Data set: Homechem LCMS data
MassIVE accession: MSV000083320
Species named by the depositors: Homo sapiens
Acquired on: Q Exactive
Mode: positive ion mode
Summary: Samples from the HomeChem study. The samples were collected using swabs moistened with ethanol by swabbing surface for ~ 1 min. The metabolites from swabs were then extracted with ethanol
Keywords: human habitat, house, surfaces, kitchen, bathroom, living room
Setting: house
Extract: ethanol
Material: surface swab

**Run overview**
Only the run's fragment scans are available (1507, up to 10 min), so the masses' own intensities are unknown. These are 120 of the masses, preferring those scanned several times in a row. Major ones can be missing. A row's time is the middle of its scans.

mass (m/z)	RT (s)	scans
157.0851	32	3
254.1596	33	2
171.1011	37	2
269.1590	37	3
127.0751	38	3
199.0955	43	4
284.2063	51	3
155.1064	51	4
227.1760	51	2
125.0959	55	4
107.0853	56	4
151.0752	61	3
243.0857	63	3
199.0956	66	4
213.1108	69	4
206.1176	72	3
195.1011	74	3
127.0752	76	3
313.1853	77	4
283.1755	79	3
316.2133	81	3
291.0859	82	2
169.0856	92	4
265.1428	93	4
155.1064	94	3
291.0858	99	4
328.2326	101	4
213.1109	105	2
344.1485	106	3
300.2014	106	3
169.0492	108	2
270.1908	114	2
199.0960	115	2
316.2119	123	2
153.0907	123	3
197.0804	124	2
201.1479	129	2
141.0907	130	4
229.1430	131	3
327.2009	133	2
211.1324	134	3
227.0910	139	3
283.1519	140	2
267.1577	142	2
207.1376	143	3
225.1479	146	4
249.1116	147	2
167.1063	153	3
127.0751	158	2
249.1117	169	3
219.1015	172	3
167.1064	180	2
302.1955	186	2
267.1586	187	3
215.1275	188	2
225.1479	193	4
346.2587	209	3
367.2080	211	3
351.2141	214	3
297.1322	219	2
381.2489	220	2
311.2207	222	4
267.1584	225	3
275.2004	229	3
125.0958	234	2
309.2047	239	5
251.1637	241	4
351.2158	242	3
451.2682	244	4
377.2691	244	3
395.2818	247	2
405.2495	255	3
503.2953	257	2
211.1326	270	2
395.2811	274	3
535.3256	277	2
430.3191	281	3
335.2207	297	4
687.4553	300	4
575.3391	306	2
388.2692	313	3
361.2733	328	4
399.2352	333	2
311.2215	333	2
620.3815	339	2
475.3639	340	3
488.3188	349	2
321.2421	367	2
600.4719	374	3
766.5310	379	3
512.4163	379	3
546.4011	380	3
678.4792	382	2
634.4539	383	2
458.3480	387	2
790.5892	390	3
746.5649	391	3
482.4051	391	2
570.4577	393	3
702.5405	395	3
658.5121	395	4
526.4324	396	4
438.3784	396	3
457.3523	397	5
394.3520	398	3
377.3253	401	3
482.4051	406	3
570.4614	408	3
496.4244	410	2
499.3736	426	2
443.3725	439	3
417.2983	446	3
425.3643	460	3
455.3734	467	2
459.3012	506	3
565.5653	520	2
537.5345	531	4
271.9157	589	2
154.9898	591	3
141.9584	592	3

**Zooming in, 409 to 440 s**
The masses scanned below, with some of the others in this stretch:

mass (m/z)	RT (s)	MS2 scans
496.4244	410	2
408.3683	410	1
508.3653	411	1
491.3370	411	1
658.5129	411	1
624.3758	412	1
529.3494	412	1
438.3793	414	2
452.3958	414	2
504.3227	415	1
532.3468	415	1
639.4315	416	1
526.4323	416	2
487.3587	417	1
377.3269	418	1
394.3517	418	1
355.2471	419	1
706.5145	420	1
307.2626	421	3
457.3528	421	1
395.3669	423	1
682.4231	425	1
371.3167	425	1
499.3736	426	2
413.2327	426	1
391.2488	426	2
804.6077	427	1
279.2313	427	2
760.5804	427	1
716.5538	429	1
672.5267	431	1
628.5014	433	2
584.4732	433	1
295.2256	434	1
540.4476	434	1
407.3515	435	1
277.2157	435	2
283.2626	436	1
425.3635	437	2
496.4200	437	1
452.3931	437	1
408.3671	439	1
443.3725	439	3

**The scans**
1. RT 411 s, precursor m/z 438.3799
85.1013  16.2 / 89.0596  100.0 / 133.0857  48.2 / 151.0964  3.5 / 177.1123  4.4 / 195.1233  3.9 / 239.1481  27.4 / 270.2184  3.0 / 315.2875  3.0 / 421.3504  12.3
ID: Tentatively 2-[2-[2-[2-(2-tridecoxyethoxy)ethoxy]ethoxy]ethoxy]ethanol, CCCCCCCCCCCCCOCCOCCOCCOCCOCCO or a related isomer (C23H48O6, [M+NH4]+). A better scan would help confirm this.
Assigned peaks: 85.1013 = C6H13+; 239.1481 = C10H23O6+; 421.3504 = C23H49O6+ loss of NH3
Possible structures for C23H48O6 [M+NH4]+ (probability): 2-[2-[2-[2-(2-tridecoxyethoxy)ethoxy]ethoxy]ethoxy]ethanol, CCCCCCCCCCCCCOCCOCCOCCOCCOCCO, p=23%; other, p=77%

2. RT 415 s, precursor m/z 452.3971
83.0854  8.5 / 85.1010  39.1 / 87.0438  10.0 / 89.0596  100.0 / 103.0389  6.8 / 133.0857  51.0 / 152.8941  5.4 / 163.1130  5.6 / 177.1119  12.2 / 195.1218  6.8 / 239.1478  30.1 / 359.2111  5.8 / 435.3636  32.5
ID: Low-mass fragments fit 133.0857 C6H13O3+, 103.0389 C4H7O3+, 89.0596 C4H9O2+, 87.0438 C4H7O2+, 85.1010 C6H13+, 83.0854 C6H11+. Possible markers: 133.0857 (polyethylene glycol unit), 89.0596 (polyethylene glycol unit).

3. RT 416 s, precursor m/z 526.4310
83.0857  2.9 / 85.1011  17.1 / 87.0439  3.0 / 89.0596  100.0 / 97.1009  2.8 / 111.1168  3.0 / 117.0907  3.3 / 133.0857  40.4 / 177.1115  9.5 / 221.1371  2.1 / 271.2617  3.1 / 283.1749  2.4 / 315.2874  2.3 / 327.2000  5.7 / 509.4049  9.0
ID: Likely formula C27H56O8 ([M+NH4]+, ion C27H60NO8+). Class: Organooxygen compounds.
Assigned peaks: 85.1011 = C6H13+; 327.2000 = C14H31O8+; 509.4049 = C27H57O8+ loss of NH3
Possible structures for C27H56O8 [M+NH4]+ (probability): CCCCCCCCCCCCCOCCOCCOCCOCCOCCOCCOCCO, p=19%; CCCCCCCCCCCC(C)OCCOCCOCCOCCOCCOCCOCCO (in silico), p=10%; other, p=71%

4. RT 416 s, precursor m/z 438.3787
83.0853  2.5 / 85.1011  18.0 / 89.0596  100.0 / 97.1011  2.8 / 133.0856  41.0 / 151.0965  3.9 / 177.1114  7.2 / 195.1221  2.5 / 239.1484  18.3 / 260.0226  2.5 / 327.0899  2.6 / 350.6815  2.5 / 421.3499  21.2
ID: Likely formula C23H48O6 ([M+NH4]+, ion C23H52NO6+).
Assigned peaks: 85.1011 = C6H13+; 239.1484 = C10H23O6+; 421.3499 = C23H49O6+ loss of NH3

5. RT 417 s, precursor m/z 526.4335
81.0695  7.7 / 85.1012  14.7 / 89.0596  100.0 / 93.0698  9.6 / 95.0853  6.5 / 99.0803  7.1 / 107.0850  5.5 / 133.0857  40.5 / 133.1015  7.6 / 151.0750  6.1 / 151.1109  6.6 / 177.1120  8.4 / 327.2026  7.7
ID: Likely formula C27H56O8 ([M+NH4]+, ion C27H60NO8+).
Assigned peaks: 81.0695 = C6H9+; 85.1012 = C6H13+; 93.0698 = C7H9+; 95.0853 = C7H11+; 99.0803 = C6H11O+; 107.0850 = C8H11+; 133.1015 = C10H13+; 151.0750 = C9H11O2+; 151.1109 = C10H15O+

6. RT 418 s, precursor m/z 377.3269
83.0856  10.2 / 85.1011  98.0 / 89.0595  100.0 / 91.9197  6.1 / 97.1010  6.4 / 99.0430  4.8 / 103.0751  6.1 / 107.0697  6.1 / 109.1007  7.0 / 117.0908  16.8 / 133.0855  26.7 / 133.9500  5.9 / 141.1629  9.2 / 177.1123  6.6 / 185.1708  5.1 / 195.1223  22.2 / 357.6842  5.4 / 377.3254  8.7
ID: Likely formula C21H44O5 ([M+H]+, ion C21H45O5+).
Assigned peaks: 83.0856 = C6H11+; 85.1011 = C6H13+; 97.1010 = C7H13+; 99.0430 = C5H7O2+; 103.0751 = C5H11O2+; 107.0697 = C4H11O3+; 109.1007 = C8H13+; 117.0908 = C6H13O2+; 141.1629 = C10H21+; 195.1223 = C8H19O5+; 377.3254 = C21H45O5+ (precursor)

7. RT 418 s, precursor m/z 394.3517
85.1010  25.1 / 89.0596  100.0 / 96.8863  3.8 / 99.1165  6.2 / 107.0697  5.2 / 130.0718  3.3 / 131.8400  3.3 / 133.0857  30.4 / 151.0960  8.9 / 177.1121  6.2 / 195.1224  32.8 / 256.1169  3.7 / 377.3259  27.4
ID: Likely formula C21H44O5 ([M+NH4]+, ion C21H48NO5+). Class: Organooxygen compounds.
Assigned peaks: 85.1010 = C6H13+; 99.1165 = C7H15+; 107.0697 = C4H11O3+; 151.0960 = C6H15O4+; 195.1224 = C8H19O5+; 377.3259 = C21H45O5+ loss of NH3
Possible structures for C21H44O5 [M+NH4]+ (probability): 2-[2-[2-(2-tridecoxyethoxy)ethoxy]ethoxy]ethanol, CCCCCCCCCCCCCOCCOCCOCCOCCO, p=13%; 2-[2-[2-(2-tridecan-7-yloxyethoxy)ethoxy]ethoxy]ethanol, CCCCCCC(CCCCCC)OCCOCCOCCOCCO, p=6%; CCCCCCCCCCCC(C)OCCOCCOCCOCCO (in silico), p=4%; other, p=77%

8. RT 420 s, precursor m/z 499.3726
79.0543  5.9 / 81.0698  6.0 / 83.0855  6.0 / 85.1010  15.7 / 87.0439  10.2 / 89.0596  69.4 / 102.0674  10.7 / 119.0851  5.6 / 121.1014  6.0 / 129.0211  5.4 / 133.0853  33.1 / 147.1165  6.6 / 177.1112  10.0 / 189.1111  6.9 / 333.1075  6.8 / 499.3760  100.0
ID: Tentative composition C30H52NaO4+. A better scan would help confirm this.
Assigned peaks: 79.0543 = C6H7+; 81.0698 = C6H9+; 83.0855 = C6H11+; 85.1010 = C6H13+; 87.0439 = C4H7O2+; 119.0851 = C9H11+; 121.1014 = C9H13+; 147.1165 = C11H15+; 189.1111 = C9H17O4+; 499.3760 = C30H52NaO4+ (precursor)

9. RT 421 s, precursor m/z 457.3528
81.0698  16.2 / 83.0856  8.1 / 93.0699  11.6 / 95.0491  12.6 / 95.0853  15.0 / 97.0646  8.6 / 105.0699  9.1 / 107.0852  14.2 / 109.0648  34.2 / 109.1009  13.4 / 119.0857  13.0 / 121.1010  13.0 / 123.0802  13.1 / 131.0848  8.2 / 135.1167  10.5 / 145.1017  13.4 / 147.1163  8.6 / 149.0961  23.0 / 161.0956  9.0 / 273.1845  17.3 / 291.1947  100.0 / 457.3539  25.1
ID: Low-mass fragments fit 149.0961 C10H13O+, 147.1163 C11H15+, 135.1167 C10H15+, 131.0848 C10H11+, 123.0802 C8H11O+, 121.1010 C9H13+, 119.0857 C9H11+, 109.1009 C8H13+, 109.0648 C7H9O+, 107.0852 C8H11+, 105.0699 C8H9+, 97.0646 C6H9O+, 95.0853 C7H11+, 95.0491 C6H7O+, 93.0699 C7H9+, 83.0856 C6H11+, 81.0698 C6H9+. Formula candidates: C27H45N4O2+, score 0.37.

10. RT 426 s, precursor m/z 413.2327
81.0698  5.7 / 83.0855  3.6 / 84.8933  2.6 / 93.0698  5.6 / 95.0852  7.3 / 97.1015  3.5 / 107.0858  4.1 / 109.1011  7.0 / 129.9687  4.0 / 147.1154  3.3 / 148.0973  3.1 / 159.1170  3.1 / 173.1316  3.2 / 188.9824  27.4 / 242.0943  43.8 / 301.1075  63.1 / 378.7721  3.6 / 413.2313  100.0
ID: Likely formula C20H38O5S ([M+Na]+, ion C20H38NaO5S+).
Assigned peaks: 81.0698 = C6H9+; 83.0855 = C6H11+; 93.0698 = C7H9+; 95.0852 = C7H11+; 97.1015 = C7H13+; 107.0858 = C8H11+; 109.1011 = C8H13+; 159.1170 = C12H15+; 173.1316 = C13H17+; 188.9824 = C4H6NaO5S+; 301.1075 = C12H22NaO5S+; 413.2313 = C20H38NaO5S+ (precursor)
Possible structures for C20H38O5S [M+Na]+ (probability): CCCCC(CC)COC(=O)CS(=O)CC(=O)OCC(CC)CCCC (in silico), p=11%; other, p=89%

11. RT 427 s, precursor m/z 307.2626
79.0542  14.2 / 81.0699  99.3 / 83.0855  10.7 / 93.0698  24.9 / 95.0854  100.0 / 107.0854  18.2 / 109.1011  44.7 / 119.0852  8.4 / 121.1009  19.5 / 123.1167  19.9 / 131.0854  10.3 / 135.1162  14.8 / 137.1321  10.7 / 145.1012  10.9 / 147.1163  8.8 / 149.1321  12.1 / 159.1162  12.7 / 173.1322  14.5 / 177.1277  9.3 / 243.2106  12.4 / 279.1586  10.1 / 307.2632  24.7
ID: Likely formula C20H34O2 ([M+H]+, ion C20H35O2+).
Assigned peaks: 79.0542 = C6H7+; 81.0699 = C6H9+; 83.0855 = C6H11+; 93.0698 = C7H9+; 95.0854 = C7H11+; 107.0854 = C8H11+; 109.1011 = C8H13+; 119.0852 = C9H11+; 121.1009 = C9H13+; 123.1167 = C9H15+; 131.0854 = C10H11+; 135.1162 = C10H15+; 137.1321 = C10H17+; 145.1012 = C11H13+; 147.1163 = C11H15+; 149.1321 = C11H17+; 159.1162 = C12H15+; 177.1277 = C12H17O+; 243.2106 = C18H27+; 307.2632 = C20H35O2+ (precursor)

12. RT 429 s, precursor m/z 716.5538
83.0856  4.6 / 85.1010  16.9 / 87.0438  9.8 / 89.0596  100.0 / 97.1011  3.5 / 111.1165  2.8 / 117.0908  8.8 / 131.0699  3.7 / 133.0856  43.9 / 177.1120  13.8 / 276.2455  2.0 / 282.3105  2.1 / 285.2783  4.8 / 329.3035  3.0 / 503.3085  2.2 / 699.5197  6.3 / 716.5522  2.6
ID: Tentatively CCCCCCCCCCCCCCOCCOCCOCCOCCOCCOCCOCCOCCOCCOCCOCCO or a related isomer (C36H74O12, [M+NH4]+). Class: Organooxygen compounds.
Assigned peaks: 83.0856 = C6H11+; 85.1010 = C6H13+; 87.0438 = C4H7O2+; 89.0596 = C4H9O2+; 117.0908 = C6H13O2+; 133.0856 = C6H13O3+; 177.1120 = C8H17O4+; 285.2783 = C18H37O2+; 716.5522 = C36H78NO12+ (precursor)

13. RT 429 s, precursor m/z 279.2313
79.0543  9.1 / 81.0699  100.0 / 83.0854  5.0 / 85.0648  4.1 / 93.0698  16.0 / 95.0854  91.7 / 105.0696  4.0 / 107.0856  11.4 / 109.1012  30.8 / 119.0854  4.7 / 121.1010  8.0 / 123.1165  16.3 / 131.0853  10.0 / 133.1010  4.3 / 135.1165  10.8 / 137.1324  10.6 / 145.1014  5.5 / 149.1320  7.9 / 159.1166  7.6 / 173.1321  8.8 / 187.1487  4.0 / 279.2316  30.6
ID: Lipid FA 18:3 (C18H30O2, [M+H]+), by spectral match.
Assigned peaks: 79.0543 = C6H7+; 81.0699 = C6H9+; 83.0854 = C6H11+; 85.0648 = C5H9O+; 93.0698 = C7H9+; 95.0854 = C7H11+; 105.0696 = C8H9+; 107.0856 = C8H11+; 109.1012 = C8H13+; 119.0854 = C9H11+; 121.1010 = C9H13+; 123.1165 = C9H15+; 131.0853 = C10H11+; 133.1010 = C10H13+; 135.1165 = C10H15+; 137.1324 = C10H17+; 145.1014 = C11H13+; 149.1320 = C11H17+; 279.2316 = C18H31O2+ (precursor)

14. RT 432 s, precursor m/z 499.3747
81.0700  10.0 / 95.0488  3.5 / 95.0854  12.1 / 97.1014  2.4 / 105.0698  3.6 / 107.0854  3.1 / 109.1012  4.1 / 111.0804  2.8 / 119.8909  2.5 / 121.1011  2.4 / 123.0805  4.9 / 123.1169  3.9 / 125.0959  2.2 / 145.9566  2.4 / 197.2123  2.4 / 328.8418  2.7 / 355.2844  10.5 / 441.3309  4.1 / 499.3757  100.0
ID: Tentative composition C30H52NaO4+. A better scan would help confirm this.
Assigned peaks: 81.0700 = C6H9+; 95.0488 = C6H7O+; 95.0854 = C7H11+; 97.1014 = C7H13+; 105.0698 = C8H9+; 107.0854 = C8H11+; 109.1012 = C8H13+; 111.0804 = C7H11O+; 121.1011 = C9H13+; 123.0805 = C8H11O+; 123.1169 = C9H15+; 125.0959 = C8H13O+; 355.2844 = C21H39O4+; 499.3757 = C30H52NaO4+ (precursor)

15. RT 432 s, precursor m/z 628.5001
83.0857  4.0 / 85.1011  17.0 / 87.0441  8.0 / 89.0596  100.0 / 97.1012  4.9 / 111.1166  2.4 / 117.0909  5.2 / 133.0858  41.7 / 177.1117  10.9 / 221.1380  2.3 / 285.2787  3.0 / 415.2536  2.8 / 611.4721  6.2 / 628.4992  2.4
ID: Tentatively CCCCCCCCCCCCCCOCCOCCOCCOCCOCCOCCOCCOCCOCCO or a related isomer (C32H66O10, [M+NH4]+). Class: Organooxygen compounds.
Assigned peaks: 83.0857 = C6H11+; 85.1011 = C6H13+; 87.0441 = C4H7O2+; 89.0596 = C4H9O2+; 97.1012 = C7H13+; 117.0909 = C6H13O2+; 133.0858 = C6H13O3+; 177.1117 = C8H17O4+; 611.4721 = C32H67O10+ loss of NH3; 628.4992 = C32H70NO10+ (precursor)

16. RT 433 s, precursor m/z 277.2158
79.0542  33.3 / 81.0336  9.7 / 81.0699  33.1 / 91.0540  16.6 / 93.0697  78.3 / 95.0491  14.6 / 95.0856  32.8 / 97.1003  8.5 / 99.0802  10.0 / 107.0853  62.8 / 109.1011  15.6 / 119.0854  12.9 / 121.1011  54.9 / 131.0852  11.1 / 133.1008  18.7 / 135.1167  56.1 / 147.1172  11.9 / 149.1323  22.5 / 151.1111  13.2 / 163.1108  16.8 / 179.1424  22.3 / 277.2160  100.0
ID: Ion formula C18H29O2+; adduct and structure open.
Assigned peaks: 79.0542 = C6H7+; 81.0336 = C5H5O+; 81.0699 = C6H9+; 91.0540 = C7H7+; 93.0697 = C7H9+; 95.0491 = C6H7O+; 95.0856 = C7H11+; 97.1003 = C7H13+; 99.0802 = C6H11O+; 107.0853 = C8H11+; 109.1011 = C8H13+; 119.0854 = C9H11+; 121.1011 = C9H13+; 131.0852 = C10H11+; 133.1008 = C10H13+; 135.1167 = C10H15+; 147.1172 = C11H15+; 149.1323 = C11H17+; 151.1111 = C10H15O+; 163.1108 = C11H15O+; 179.1424 = C12H19O+ loss of C6H10O; 277.2160 = C18H29O2+ (precursor)

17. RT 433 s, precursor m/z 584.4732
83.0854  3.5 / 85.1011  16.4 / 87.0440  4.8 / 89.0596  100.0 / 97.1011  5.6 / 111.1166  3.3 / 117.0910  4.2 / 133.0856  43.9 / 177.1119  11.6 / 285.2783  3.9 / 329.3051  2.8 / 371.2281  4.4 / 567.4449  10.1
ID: Tentatively CCCCCCCCCCCCCCOCCOCCOCCOCCOCCOCCOCCOCCO or a related isomer (C30H62O9, [M+NH4]+).
Assigned peaks: 85.1011 = C6H13+; 87.0440 = C4H7O2+; 89.0596 = C4H9O2+; 97.1011 = C7H13+; 117.0910 = C6H13O2+; 133.0856 = C6H13O3+; 177.1119 = C8H17O4+; 371.2281 = C16H35O9+; 567.4449 = C30H63O9+ loss of NH3

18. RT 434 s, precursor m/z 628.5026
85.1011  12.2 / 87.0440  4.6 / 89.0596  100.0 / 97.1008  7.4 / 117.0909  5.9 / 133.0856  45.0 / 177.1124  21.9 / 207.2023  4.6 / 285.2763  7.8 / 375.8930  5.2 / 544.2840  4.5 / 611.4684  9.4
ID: Low-mass fragments fit 133.0856 C6H13O3+, 117.0909 C6H13O2+, 97.1008 C7H13+, 89.0596 C4H9O2+, 85.1011 C6H13+. Possible markers: 133.0856 (polyethylene glycol unit), 89.0596 (polyethylene glycol unit).

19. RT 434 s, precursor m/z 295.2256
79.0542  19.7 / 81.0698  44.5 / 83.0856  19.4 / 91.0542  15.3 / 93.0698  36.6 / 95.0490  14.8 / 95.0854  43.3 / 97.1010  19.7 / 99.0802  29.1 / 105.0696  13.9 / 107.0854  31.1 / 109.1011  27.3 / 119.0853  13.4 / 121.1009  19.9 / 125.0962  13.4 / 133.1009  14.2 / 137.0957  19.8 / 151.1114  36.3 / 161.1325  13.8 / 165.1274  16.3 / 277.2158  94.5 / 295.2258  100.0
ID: Ion formula C18H31O3+; adduct and structure open.
Assigned peaks: 79.0542 = C6H7+; 81.0698 = C6H9+; 83.0856 = C6H11+; 91.0542 = C7H7+; 93.0698 = C7H9+; 95.0490 = C6H7O+; 95.0854 = C7H11+; 97.1010 = C7H13+; 99.0802 = C6H11O+; 105.0696 = C8H9+; 107.0854 = C8H11+; 109.1011 = C8H13+; 119.0853 = C9H11+; 121.1009 = C9H13+; 125.0962 = C8H13O+; 133.1009 = C10H13+; 137.0957 = C9H13O+; 151.1114 = C10H15O+; 161.1325 = C12H17+; 165.1274 = C11H17O+; 277.2158 = C18H29O2+ loss of H2O; 295.2258 = C18H31O3+ (precursor)

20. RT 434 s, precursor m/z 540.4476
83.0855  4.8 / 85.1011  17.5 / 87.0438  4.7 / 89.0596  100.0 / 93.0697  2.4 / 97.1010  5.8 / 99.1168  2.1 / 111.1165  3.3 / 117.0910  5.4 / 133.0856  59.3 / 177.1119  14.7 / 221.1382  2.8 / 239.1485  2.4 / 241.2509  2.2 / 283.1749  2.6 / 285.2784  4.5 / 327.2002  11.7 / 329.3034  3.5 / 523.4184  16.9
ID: Tentatively CCCCCCCCCCCCCCOCCOCCOCCOCCOCCOCCOCCO or a related isomer (C28H58O8, [M+NH4]+). Class: Organooxygen compounds.
Assigned peaks: 83.0855 = C6H11+; 85.1011 = C6H13+; 87.0438 = C4H7O2+; 97.1010 = C7H13+; 117.0910 = C6H13O2+; 285.2784 = C18H37O2+; 327.2002 = C14H31O8+; 523.4184 = C28H59O8+ loss of NH3

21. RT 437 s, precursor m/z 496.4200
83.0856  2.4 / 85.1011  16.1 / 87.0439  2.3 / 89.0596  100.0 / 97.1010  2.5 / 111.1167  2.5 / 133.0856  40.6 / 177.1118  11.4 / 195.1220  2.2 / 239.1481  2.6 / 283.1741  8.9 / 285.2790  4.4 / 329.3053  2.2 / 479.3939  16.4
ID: Tentatively 3,6,9,12,15,18-Hexaoxadotriacontan-1-ol, CCCCCCCCCCCCCCOCCOCCOCCOCCOCCOCCO or a related isomer (C26H54O7, [M+NH4]+). Class: Organooxygen compounds.
Assigned peaks: 85.1011 = C6H13+; 283.1741 = C12H27O7+; 479.3939 = C26H55O7+ loss of NH3

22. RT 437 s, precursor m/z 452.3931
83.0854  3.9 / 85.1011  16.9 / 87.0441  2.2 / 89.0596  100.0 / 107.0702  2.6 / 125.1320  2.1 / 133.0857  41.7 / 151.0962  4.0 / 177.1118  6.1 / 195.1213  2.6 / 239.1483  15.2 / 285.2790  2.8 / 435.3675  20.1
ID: [M+NH4]+ of C24H50O6; probably CCCCCCCCCCCCCCOCCOCCOCCOCCOCCO or a near isomer.
Assigned peaks: 85.1011 = C6H13+; 239.1483 = C10H23O6+; 435.3675 = C24H51O6+ loss of NH3

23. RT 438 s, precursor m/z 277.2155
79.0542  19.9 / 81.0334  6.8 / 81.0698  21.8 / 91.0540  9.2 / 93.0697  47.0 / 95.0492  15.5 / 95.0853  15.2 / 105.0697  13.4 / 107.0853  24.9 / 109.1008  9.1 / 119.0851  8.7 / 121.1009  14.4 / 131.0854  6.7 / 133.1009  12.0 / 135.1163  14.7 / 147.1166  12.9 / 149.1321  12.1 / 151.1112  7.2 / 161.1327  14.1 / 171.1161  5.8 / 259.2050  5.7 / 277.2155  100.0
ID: Ion formula C18H29O2+; adduct and structure open.
Assigned peaks: 79.0542 = C6H7+; 81.0334 = C5H5O+; 81.0698 = C6H9+; 91.0540 = C7H7+; 93.0697 = C7H9+; 95.0492 = C6H7O+; 95.0853 = C7H11+; 105.0697 = C8H9+; 107.0853 = C8H11+; 109.1008 = C8H13+; 119.0851 = C9H11+; 121.1009 = C9H13+; 131.0854 = C10H11+; 133.1009 = C10H13+; 135.1163 = C10H15+; 147.1166 = C11H15+; 149.1321 = C11H17+; 151.1112 = C10H15O+; 161.1327 = C12H17+; 259.2050 = C18H27O+ loss of H2O; 277.2155 = C18H29O2+ (precursor)

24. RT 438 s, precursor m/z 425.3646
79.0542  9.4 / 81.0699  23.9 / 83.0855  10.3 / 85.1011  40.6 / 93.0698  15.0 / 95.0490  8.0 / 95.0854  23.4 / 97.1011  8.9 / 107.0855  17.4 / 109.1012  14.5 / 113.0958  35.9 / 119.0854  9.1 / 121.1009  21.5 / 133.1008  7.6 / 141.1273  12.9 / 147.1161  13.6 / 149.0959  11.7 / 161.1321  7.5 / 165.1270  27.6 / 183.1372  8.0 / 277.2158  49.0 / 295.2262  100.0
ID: Low-mass fragments fit 165.1270 C11H17O+, 161.1321 C12H17+, 149.0959 C10H13O+, 147.1161 C11H15+, 141.1273 C9H17O+, 133.1008 C10H13+, 121.1009 C9H13+, 119.0854 C9H11+, 113.0958 C7H13O+, 109.1012 C8H13+, 107.0855 C8H11+, 97.1011 C7H13+, 95.0854 C7H11+, 95.0490 C6H7O+, 93.0698 C7H9+, 85.1011 C6H13+, 83.0855 C6H11+, 81.0699 C6H9+, 79.0542 C6H7+.

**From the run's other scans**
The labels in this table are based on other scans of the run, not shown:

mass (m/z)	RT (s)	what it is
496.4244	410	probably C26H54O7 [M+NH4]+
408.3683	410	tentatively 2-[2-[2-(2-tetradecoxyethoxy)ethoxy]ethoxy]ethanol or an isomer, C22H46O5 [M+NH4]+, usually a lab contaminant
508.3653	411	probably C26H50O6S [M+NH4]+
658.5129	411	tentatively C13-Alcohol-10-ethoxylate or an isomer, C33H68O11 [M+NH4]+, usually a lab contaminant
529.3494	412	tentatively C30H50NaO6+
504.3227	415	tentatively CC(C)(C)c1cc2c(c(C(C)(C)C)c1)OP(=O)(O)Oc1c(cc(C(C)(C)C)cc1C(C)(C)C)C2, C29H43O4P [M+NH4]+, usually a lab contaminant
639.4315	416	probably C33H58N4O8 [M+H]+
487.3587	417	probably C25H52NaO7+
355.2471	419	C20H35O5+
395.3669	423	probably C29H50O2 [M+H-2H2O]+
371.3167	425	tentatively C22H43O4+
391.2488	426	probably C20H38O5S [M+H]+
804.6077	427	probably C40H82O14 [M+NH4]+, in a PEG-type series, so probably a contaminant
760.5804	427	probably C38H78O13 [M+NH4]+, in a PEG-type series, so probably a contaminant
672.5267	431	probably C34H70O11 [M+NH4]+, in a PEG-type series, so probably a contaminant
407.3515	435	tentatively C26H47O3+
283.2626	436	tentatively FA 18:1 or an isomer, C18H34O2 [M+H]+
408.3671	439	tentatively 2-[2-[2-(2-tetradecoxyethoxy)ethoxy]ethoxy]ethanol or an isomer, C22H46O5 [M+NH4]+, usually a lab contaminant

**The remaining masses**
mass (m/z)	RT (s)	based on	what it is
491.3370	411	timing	probably [M+H]+ of the molecule that gives 508.3653 (C26H50O6S)
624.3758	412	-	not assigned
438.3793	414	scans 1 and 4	tentatively 2-[2-[2-[2-(2-tridecoxyethoxy)ethoxy]ethoxy]ethoxy]ethanol or an isomer, C23H48O6 [M+NH4]+, usually a lab contaminant
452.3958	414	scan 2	not assigned
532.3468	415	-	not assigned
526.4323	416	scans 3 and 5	probably C27H56O8 [M+NH4]+, in a PEG-type series, so probably a contaminant
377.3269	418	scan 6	probably C21H44O5 [M+H]+
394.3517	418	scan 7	probably C21H44O5 [M+NH4]+, in a PEG-type series, so probably a contaminant
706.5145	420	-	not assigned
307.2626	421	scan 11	probably C20H34O2 [M+H]+
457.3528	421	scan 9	not assigned
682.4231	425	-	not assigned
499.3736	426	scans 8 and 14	tentatively C30H52NaO4+
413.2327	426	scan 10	probably C20H38O5S [M+Na]+
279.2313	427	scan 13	putatively FA 18:3, C18H30O2 [M+H]+
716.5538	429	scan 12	tentatively CCCCCCCCCCCCCCOCCOCCOCCOCCOCCOCCOCCOCCOCCOCCOCCO or an isomer, C36H74O12 [M+NH4]+, usually a lab contaminant
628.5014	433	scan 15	tentatively CCCCCCCCCCCCCCOCCOCCOCCOCCOCCOCCOCCOCCOCCO or an isomer, C32H66O10 [M+NH4]+, usually a lab contaminant
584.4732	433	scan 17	tentatively CCCCCCCCCCCCCCOCCOCCOCCOCCOCCOCCOCCOCCO or an isomer, C30H62O9 [M+NH4]+, usually a lab contaminant
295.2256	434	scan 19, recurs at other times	C18H31O3+ (perhaps background, or a peak's tail)
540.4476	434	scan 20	tentatively CCCCCCCCCCCCCCOCCOCCOCCOCCOCCOCCOCCO or an isomer, C28H58O8 [M+NH4]+, usually a lab contaminant
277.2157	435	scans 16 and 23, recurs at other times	C18H29O2+ (perhaps background, or a peak's tail)
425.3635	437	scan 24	not assigned
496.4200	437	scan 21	tentatively 3,6,9,12,15,18-Hexaoxadotriacontan-1-ol or an isomer, C26H54O7 [M+NH4]+, usually a lab contaminant
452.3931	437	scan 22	likely CCCCCCCCCCCCCCOCCOCCOCCOCCOCCO or an isomer, C24H50O6 [M+NH4]+, usually a lab contaminant
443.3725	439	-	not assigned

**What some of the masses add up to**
- At 411 s, 2 masses probably come from one molecule, C26H50O6S: 508.3653 [M+NH4]+ and 491.3370 [M+H]+.